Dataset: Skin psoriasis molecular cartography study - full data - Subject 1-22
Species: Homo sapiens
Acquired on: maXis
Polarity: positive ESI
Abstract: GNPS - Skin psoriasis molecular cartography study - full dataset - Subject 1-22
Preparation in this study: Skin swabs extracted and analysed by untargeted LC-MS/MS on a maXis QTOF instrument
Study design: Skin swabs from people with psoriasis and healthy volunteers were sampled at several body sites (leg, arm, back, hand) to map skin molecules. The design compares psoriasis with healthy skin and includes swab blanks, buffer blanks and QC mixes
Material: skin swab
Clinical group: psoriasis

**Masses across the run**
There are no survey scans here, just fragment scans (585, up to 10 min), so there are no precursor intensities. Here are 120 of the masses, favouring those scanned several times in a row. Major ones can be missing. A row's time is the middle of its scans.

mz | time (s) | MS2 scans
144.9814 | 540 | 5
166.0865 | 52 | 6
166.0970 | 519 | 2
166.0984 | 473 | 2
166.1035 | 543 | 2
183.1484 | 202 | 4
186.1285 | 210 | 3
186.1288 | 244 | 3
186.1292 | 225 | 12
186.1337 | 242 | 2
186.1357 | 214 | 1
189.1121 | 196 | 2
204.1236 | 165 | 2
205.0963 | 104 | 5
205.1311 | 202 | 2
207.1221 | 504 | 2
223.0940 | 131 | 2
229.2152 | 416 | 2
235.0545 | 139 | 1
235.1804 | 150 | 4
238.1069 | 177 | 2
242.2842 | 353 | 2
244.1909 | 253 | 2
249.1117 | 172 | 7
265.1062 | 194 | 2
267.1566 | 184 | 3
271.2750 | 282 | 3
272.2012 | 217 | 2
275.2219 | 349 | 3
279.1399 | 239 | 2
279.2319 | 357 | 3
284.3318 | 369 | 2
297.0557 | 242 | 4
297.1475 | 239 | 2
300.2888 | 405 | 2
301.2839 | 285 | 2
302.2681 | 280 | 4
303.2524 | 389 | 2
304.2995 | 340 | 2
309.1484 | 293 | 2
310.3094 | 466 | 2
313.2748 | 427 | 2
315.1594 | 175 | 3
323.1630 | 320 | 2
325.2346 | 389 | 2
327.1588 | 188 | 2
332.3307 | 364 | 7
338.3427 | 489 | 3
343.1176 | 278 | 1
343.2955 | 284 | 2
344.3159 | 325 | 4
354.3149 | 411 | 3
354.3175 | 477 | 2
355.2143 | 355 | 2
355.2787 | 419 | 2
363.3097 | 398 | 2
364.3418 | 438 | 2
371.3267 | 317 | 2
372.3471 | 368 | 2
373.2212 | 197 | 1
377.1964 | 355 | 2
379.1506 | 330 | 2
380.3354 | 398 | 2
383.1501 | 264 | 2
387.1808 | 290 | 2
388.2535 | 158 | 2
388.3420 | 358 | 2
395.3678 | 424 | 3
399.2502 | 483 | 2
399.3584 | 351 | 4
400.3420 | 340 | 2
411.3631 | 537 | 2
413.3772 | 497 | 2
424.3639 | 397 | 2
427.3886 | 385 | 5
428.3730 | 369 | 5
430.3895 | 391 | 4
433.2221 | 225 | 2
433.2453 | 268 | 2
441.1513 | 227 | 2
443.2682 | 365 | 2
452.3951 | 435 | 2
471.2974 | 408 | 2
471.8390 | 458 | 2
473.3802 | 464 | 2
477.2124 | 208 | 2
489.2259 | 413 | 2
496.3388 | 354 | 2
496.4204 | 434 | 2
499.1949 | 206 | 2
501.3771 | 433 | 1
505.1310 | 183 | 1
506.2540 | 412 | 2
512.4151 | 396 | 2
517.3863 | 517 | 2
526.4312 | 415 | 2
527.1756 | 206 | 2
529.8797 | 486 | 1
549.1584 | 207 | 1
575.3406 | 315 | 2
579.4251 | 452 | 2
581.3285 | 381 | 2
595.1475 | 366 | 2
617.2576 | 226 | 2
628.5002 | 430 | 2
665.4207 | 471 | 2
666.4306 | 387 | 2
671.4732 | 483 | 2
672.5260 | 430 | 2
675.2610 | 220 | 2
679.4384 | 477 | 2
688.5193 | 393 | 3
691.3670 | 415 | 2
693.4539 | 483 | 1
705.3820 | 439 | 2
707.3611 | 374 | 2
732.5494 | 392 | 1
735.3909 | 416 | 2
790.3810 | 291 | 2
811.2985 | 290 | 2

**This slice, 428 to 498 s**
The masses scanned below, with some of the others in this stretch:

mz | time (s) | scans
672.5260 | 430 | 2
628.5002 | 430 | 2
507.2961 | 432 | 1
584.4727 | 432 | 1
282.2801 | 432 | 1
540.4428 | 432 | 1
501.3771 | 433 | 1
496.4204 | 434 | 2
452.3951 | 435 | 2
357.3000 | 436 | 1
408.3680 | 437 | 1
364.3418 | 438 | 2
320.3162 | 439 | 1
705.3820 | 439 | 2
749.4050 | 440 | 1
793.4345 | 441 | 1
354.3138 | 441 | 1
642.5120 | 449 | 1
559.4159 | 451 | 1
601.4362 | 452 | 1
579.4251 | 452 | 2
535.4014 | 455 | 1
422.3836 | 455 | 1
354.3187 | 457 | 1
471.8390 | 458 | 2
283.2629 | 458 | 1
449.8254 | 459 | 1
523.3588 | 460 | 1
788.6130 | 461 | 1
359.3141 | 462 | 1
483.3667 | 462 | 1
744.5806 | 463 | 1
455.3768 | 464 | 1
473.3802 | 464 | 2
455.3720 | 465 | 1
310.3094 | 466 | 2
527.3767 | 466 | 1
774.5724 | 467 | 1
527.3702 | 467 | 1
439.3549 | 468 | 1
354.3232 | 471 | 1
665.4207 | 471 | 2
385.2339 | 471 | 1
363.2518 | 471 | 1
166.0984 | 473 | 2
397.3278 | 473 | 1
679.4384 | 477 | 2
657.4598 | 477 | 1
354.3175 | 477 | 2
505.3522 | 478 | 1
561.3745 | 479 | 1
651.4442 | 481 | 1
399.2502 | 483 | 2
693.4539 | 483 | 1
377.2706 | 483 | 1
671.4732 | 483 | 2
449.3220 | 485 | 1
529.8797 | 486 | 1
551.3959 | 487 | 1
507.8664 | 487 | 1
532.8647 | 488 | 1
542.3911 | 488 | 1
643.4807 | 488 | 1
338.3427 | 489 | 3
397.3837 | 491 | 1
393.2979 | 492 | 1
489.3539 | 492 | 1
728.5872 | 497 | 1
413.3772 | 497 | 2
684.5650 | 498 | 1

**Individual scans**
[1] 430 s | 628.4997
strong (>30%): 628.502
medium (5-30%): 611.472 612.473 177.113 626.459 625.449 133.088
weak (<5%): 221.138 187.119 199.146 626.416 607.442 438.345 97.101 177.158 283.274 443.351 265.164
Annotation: Ion formula probably C32H70NO10+.

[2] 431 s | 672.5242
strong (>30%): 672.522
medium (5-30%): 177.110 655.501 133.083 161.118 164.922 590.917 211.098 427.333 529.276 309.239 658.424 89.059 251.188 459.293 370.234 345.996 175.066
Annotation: Ion formula probably C34H74NO11+. This scan alone may not settle the call.

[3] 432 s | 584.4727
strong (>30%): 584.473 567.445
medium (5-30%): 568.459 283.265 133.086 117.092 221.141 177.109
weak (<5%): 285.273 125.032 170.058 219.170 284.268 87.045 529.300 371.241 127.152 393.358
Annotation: Tentatively CCCCCCCCCCCCCCOCCOCCOCCOCCOCCOCCOCCOCCO or a related isomer (C30H62O9, [M+NH4]+). This scan alone may not settle the call.
Peaks: m/z 584.473 precursor | m/z 567.445 C30H63O9+ | m/z 283.265 C18H35O2+ | m/z 221.141 C13H19NO2+• | m/z 133.086 C6H13O3+ | m/z 117.092 C6H13O2+

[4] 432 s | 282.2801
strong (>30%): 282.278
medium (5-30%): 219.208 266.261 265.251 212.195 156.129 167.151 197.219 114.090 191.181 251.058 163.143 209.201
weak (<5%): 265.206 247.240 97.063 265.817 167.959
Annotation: Ion formula probably C18H36NO+.

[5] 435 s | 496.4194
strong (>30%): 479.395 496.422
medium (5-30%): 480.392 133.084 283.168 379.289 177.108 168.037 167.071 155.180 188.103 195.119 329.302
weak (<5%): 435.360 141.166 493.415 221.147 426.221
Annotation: Ion formula probably C26H58NO7+. Another ion of the same compound would help confirm this.
Peaks: m/z 496.422 precursor | m/z 480.392 C25H54NO7+ | m/z 479.395 C26H55O7+ | m/z 167.071 C9H11O3+ | m/z 155.180 C11H23+

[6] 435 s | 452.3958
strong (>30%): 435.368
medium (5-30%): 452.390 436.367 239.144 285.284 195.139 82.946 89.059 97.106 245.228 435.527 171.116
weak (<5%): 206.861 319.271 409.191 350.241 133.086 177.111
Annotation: Likely formula C24H50O6 ([M+NH4]+, ion C24H54NO6+). This scan alone may not settle the call.
Peaks: m/z 452.390 precursor | m/z 435.368 C24H51O6+ | m/z 195.139 C12H19O2+ | m/z 171.116 C13H15+
Structure candidates for C24H50O6 [M+NH4]+, most likely first: CCCCCCCCCCCCCCOCCOCCOCCOCCOCCO 47% | not listed 53%

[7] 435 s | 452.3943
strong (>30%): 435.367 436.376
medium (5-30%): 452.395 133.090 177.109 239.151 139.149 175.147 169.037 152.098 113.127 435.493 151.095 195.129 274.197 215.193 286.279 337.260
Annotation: Likely formula C24H50O6 ([M+NH4]+, ion C24H54NO6+). Likely class: Organooxygen compounds.
Peaks: m/z 452.395 precursor | m/z 435.367 C24H51O6+ | m/z 337.260 C17H37O6+ | m/z 175.147 C13H19+ | m/z 151.095 C6H15O4+ | m/z 139.149 C10H19+
Structure candidates for C24H50O6 [M+NH4]+, most likely first: CCCCCCCCCCCCCCOCCOCCOCCOCCOCCO 52% | not listed 48%

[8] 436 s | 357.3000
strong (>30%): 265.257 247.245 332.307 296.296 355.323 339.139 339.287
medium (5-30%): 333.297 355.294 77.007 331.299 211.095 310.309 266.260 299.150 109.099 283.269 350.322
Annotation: Ion formula probably C21H41O4+. Much of the strong signal is not assigned to this ion.

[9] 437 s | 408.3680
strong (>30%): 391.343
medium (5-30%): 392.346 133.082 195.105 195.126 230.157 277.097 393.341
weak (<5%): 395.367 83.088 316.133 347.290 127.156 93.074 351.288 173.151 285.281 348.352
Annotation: Likely formula C22H46O5 ([M+NH4]+, ion C22H50NO5+). This scan alone may not settle the call.
Peaks: m/z 391.343 C22H47O5+
Structure candidates for C22H46O5 [M+NH4]+, most likely first: 2-[2-[2-(2-tetradecoxyethoxy)ethoxy]ethoxy]ethanol, CCCCCCCCCCCCCCOCCOCCOCCOCCO 33% | not listed 67%

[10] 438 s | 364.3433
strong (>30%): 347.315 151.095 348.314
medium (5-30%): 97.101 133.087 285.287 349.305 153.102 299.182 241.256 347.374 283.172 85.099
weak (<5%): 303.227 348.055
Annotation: Likely formula C20H42O4 ([M+NH4]+, ion C20H46NO4+). This scan alone may not settle the call.
Peaks: m/z 347.315 C20H43O4+ | m/z 151.095 C6H15O4+ | m/z 97.101 C7H13+
Structure candidates for C20H42O4 [M+NH4]+, most likely first: 2-[2-(2-tetradecoxyethoxy)ethoxy]ethanol, CCCCCCCCCCCCCCOCCOCCOCCO 36% | CC(C)CCCCCCCCCCCOCCOCCOCCO (in silico) 3% | not listed 61%

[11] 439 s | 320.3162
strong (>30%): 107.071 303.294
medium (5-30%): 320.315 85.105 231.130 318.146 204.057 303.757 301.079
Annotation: Composition C18H42NO3+; not identified further. This scan alone may not settle the call.

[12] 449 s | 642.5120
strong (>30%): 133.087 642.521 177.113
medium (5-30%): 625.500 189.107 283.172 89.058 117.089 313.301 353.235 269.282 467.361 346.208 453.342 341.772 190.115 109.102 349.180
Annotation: Unassigned.

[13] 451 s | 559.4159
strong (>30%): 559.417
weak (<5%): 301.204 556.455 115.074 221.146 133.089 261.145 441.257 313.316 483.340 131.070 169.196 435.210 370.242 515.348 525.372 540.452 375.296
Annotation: Ion formula probably C29H60NaO8+. Another ion of the same compound would help confirm this.

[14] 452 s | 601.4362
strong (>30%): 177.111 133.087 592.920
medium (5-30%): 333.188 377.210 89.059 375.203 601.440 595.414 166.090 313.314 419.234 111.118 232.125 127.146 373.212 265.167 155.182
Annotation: By mass alone: 111.118 C8H15+, 89.059 C4H9O2+.

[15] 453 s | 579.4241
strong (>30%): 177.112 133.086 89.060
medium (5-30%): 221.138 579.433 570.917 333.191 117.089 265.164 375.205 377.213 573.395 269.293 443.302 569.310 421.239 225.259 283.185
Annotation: Ion formula probably C34H59O7+.
Peaks: m/z 443.302 C24H43O7+ | m/z 333.191 C16H29O7+ | m/z 265.164 C12H25O6+ | m/z 225.259 C16H33+

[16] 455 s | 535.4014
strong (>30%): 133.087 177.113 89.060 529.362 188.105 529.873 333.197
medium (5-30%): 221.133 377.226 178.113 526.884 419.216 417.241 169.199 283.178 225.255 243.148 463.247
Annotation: By mass alone: 89.060 C4H9O2+.

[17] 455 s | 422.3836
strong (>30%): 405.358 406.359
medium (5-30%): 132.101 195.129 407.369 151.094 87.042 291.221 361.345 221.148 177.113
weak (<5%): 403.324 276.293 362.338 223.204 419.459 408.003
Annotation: Likely formula C23H48O5 ([M+NH4]+, ion C23H52NO5+). This scan alone may not settle the call.
Peaks: m/z 405.358 C23H49O5+
Structure candidates for C23H48O5 [M+NH4]+, most likely first: 2-[2-[2-(2-pentadecoxyethoxy)ethoxy]ethoxy]ethanol, CCCCCCCCCCCCCCCOCCOCCOCCOCCO 24% | not listed 76%

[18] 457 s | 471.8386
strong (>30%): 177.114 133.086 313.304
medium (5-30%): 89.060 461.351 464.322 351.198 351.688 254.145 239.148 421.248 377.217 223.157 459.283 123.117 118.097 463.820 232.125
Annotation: By mass alone: 123.117 C9H15+, 118.097 C4H12N3O+, 89.060 C4H9O2+.

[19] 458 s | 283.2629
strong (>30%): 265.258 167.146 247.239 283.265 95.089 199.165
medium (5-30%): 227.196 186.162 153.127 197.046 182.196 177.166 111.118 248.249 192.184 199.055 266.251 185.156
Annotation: Likely formula C18H34O2 ([M+H]+, ion C18H35O2+). Much of the strong signal is not assigned to this ion.

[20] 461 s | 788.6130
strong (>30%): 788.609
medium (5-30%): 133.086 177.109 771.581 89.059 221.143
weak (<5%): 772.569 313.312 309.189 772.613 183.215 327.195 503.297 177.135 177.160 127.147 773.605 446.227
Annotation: Ion formula probably C40H86NO13+.
Peaks: m/z 788.609 precursor | m/z 771.581 C40H83O13+ | m/z 327.195 C21H27O3+ | m/z 313.312 C20H41O2+ | m/z 309.189 C14H29O7+ | m/z 133.086 C6H13O3+ | m/z 127.147 C9H19+ | m/z 89.059 C4H9O2+
Structure candidates for C40H82O13 [M+NH4]+, most likely first: CCCCCCCCCCCCCCCCOCCOCCOCCOCCOCCOCCOCCOCCOCCOCCOCCOCCO 29% | not listed 71%

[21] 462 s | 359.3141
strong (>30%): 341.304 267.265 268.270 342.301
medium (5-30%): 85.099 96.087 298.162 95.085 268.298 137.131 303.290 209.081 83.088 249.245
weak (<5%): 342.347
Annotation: Composition C21H43O4+; not identified further. This scan alone may not settle the call. Much of the strong signal is not assigned to this ion.

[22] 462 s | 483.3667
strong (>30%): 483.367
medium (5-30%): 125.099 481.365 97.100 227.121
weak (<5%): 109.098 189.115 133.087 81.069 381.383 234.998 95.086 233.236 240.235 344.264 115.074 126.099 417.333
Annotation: Ion formula probably C28H51O6+. Possibly formed in the source.

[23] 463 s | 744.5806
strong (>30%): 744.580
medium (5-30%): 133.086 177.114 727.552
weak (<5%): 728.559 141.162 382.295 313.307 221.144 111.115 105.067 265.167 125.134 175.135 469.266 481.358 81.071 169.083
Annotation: Ion formula probably C38H82NO12+.
Peaks: m/z 744.580 precursor | m/z 727.552 C38H79O12+ | m/z 382.295 C22H40NO4+ | m/z 265.167 C15H23NO3+• | m/z 177.114 C11H15NO+• | m/z 175.135 C12H17N+• | m/z 133.086 C6H13O3+ | m/z 81.071 C6H9+

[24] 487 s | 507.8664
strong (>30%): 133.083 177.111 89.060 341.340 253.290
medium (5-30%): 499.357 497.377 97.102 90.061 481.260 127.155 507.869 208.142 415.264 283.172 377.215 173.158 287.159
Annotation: By mass alone: 97.102 C7H13+, 89.060 C4H9O2+.

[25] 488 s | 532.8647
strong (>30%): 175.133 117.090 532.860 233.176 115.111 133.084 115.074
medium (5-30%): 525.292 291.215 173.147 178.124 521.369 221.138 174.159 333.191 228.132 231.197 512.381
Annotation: By mass alone: 174.159 C8H20N3O+.

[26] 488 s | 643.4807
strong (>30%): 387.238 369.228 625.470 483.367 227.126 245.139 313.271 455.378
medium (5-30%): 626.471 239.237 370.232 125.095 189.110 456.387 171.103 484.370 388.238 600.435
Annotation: Ion formula probably C36H67O9+.
Peaks: m/z 625.470 C36H65O8+ | m/z 483.367 C28H51O6+ | m/z 387.238 C20H35O7+ | m/z 369.228 C20H33O6+ | m/z 313.271 C19H37O3+ | m/z 245.139 C12H21O5+ | m/z 239.237 C16H31O+ | m/z 227.126 C12H19O4+ | m/z 125.095 C8H13O+

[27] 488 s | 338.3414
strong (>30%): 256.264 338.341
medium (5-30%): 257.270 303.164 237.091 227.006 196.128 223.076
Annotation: Composition C22H44NO+; not identified further.
Peaks: m/z 338.341 precursor | m/z 256.264 C16H34NO+
Structure candidates for C22H43NO [M+H]+, most likely first: N-cyclohexylhexadecanamide, CCCCCCCCCCCCCCCC(=O)NC1CCCCC1 26% | not listed 74%

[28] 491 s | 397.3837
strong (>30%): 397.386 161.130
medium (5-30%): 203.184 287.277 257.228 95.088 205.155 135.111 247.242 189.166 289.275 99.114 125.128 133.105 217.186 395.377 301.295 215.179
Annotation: Composition C29H49+; not identified further. This scan alone may not settle the call. Much of the strong signal is not assigned to this ion.

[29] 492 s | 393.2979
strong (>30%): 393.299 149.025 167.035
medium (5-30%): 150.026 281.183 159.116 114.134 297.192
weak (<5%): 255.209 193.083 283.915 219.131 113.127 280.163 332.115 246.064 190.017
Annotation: Composition C22H42NaO4+; not identified further. This scan alone may not settle the call.

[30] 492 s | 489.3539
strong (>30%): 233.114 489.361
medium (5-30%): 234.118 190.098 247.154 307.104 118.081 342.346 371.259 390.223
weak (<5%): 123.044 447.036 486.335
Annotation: Ion formula probably C30H49O5+. This scan alone may not settle the call. Much of the strong signal is not assigned to this ion.

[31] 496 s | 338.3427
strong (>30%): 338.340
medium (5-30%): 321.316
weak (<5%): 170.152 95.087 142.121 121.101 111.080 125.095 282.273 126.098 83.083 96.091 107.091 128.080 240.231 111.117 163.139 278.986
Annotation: Tentatively the lipid FA 22:1 amide (C22H43NO, [M+H]+).
Peaks: m/z 338.340 precursor | m/z 321.316 C22H41O+ | m/z 240.231 C15H30NO+ | m/z 170.152 C10H20NO+ | m/z 125.095 C8H13O+ | m/z 121.101 C9H13+ | m/z 111.117 C8H15+ | m/z 111.080 C7H11O+ | m/z 95.087 C7H11+

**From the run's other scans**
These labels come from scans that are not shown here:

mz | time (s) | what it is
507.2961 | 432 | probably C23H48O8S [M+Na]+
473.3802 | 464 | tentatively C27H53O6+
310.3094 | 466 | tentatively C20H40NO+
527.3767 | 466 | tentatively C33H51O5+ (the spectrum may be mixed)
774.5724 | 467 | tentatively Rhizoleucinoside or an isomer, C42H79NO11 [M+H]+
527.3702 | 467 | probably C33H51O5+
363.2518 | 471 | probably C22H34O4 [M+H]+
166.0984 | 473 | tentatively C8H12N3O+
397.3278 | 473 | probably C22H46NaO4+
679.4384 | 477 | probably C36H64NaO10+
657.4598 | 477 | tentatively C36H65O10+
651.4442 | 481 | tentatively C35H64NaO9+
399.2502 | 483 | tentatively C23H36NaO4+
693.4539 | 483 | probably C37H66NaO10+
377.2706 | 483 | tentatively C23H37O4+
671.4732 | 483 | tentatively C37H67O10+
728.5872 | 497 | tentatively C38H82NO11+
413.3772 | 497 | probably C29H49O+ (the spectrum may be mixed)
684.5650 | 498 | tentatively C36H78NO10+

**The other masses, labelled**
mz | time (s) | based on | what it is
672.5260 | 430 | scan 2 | tentatively C34H74NO11+, in a PEG-type series, so probably a contaminant
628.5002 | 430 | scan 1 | tentatively C32H70NO10+, in a PEG-type series, so probably a contaminant
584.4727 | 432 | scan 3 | tentatively CCCCCCCCCCCCCCOCCOCCOCCOCCOCCOCCOCCOCCO or an isomer, C30H62O9 [M+NH4]+, usually a lab contaminant
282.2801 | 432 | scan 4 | tentatively C18H36NO+
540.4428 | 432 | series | likely a PEG-type polymer or detergent, in a series 44.026 Da apart in neutral mass
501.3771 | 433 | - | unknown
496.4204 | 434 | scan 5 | tentatively C26H58NO7+, in a PEG-type series, so probably a contaminant
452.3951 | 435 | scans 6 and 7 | probably C24H50O6 [M+NH4]+, in a PEG-type series, so probably a contaminant
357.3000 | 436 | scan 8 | tentatively C21H41O4+ (the spectrum may be mixed)
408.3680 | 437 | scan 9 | probably C22H46O5 [M+NH4]+, in a PEG-type series, so probably a contaminant
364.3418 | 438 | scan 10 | probably C20H42O4 [M+NH4]+, in a PEG-type series, so probably a contaminant
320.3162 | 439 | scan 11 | probably C18H42NO3+, in a PEG-type series, so probably a contaminant
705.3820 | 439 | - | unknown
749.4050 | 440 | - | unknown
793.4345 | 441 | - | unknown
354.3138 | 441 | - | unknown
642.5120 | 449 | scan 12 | unknown
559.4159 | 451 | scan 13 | tentatively C29H60NaO8+
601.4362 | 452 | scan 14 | unknown
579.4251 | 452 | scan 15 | tentatively C34H59O7+
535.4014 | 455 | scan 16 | unknown
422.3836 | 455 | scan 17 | probably C23H48O5 [M+NH4]+
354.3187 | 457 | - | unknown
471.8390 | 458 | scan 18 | unknown
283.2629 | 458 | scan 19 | probably C18H34O2 [M+H]+ (the spectrum may be mixed)
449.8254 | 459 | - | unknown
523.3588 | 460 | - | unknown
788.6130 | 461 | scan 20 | tentatively C40H86NO13+
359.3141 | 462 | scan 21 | probably C21H43O4+ (the spectrum may be mixed)
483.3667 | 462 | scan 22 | tentatively C28H51O6+
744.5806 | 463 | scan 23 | tentatively C38H82NO12+, in a PEG-type series, so probably a contaminant
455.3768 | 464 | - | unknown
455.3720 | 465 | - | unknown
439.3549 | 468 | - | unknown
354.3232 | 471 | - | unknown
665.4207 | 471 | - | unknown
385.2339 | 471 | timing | probably [M+Na]+ of the molecule that gives 363.2518 (C22H34O4)
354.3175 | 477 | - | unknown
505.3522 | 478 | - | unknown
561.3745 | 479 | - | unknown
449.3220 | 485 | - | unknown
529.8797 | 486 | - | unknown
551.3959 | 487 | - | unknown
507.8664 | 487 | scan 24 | unknown
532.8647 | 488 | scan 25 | unknown
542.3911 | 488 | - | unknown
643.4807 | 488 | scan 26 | tentatively C36H67O9+
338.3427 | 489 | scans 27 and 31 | tentatively FA 22:1 amide, C22H43NO [M+H]+, usually a lab contaminant
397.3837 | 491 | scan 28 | probably C29H49+ (the spectrum may be mixed)
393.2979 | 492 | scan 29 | probably C22H42NaO4+
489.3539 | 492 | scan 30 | tentatively C30H49O5+ (the spectrum may be mixed)

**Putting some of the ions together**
- At 471 s, 2 masses probably come from one molecule, C22H34O4: 363.2518 [M+H]+ and 385.2339 [M+Na]+.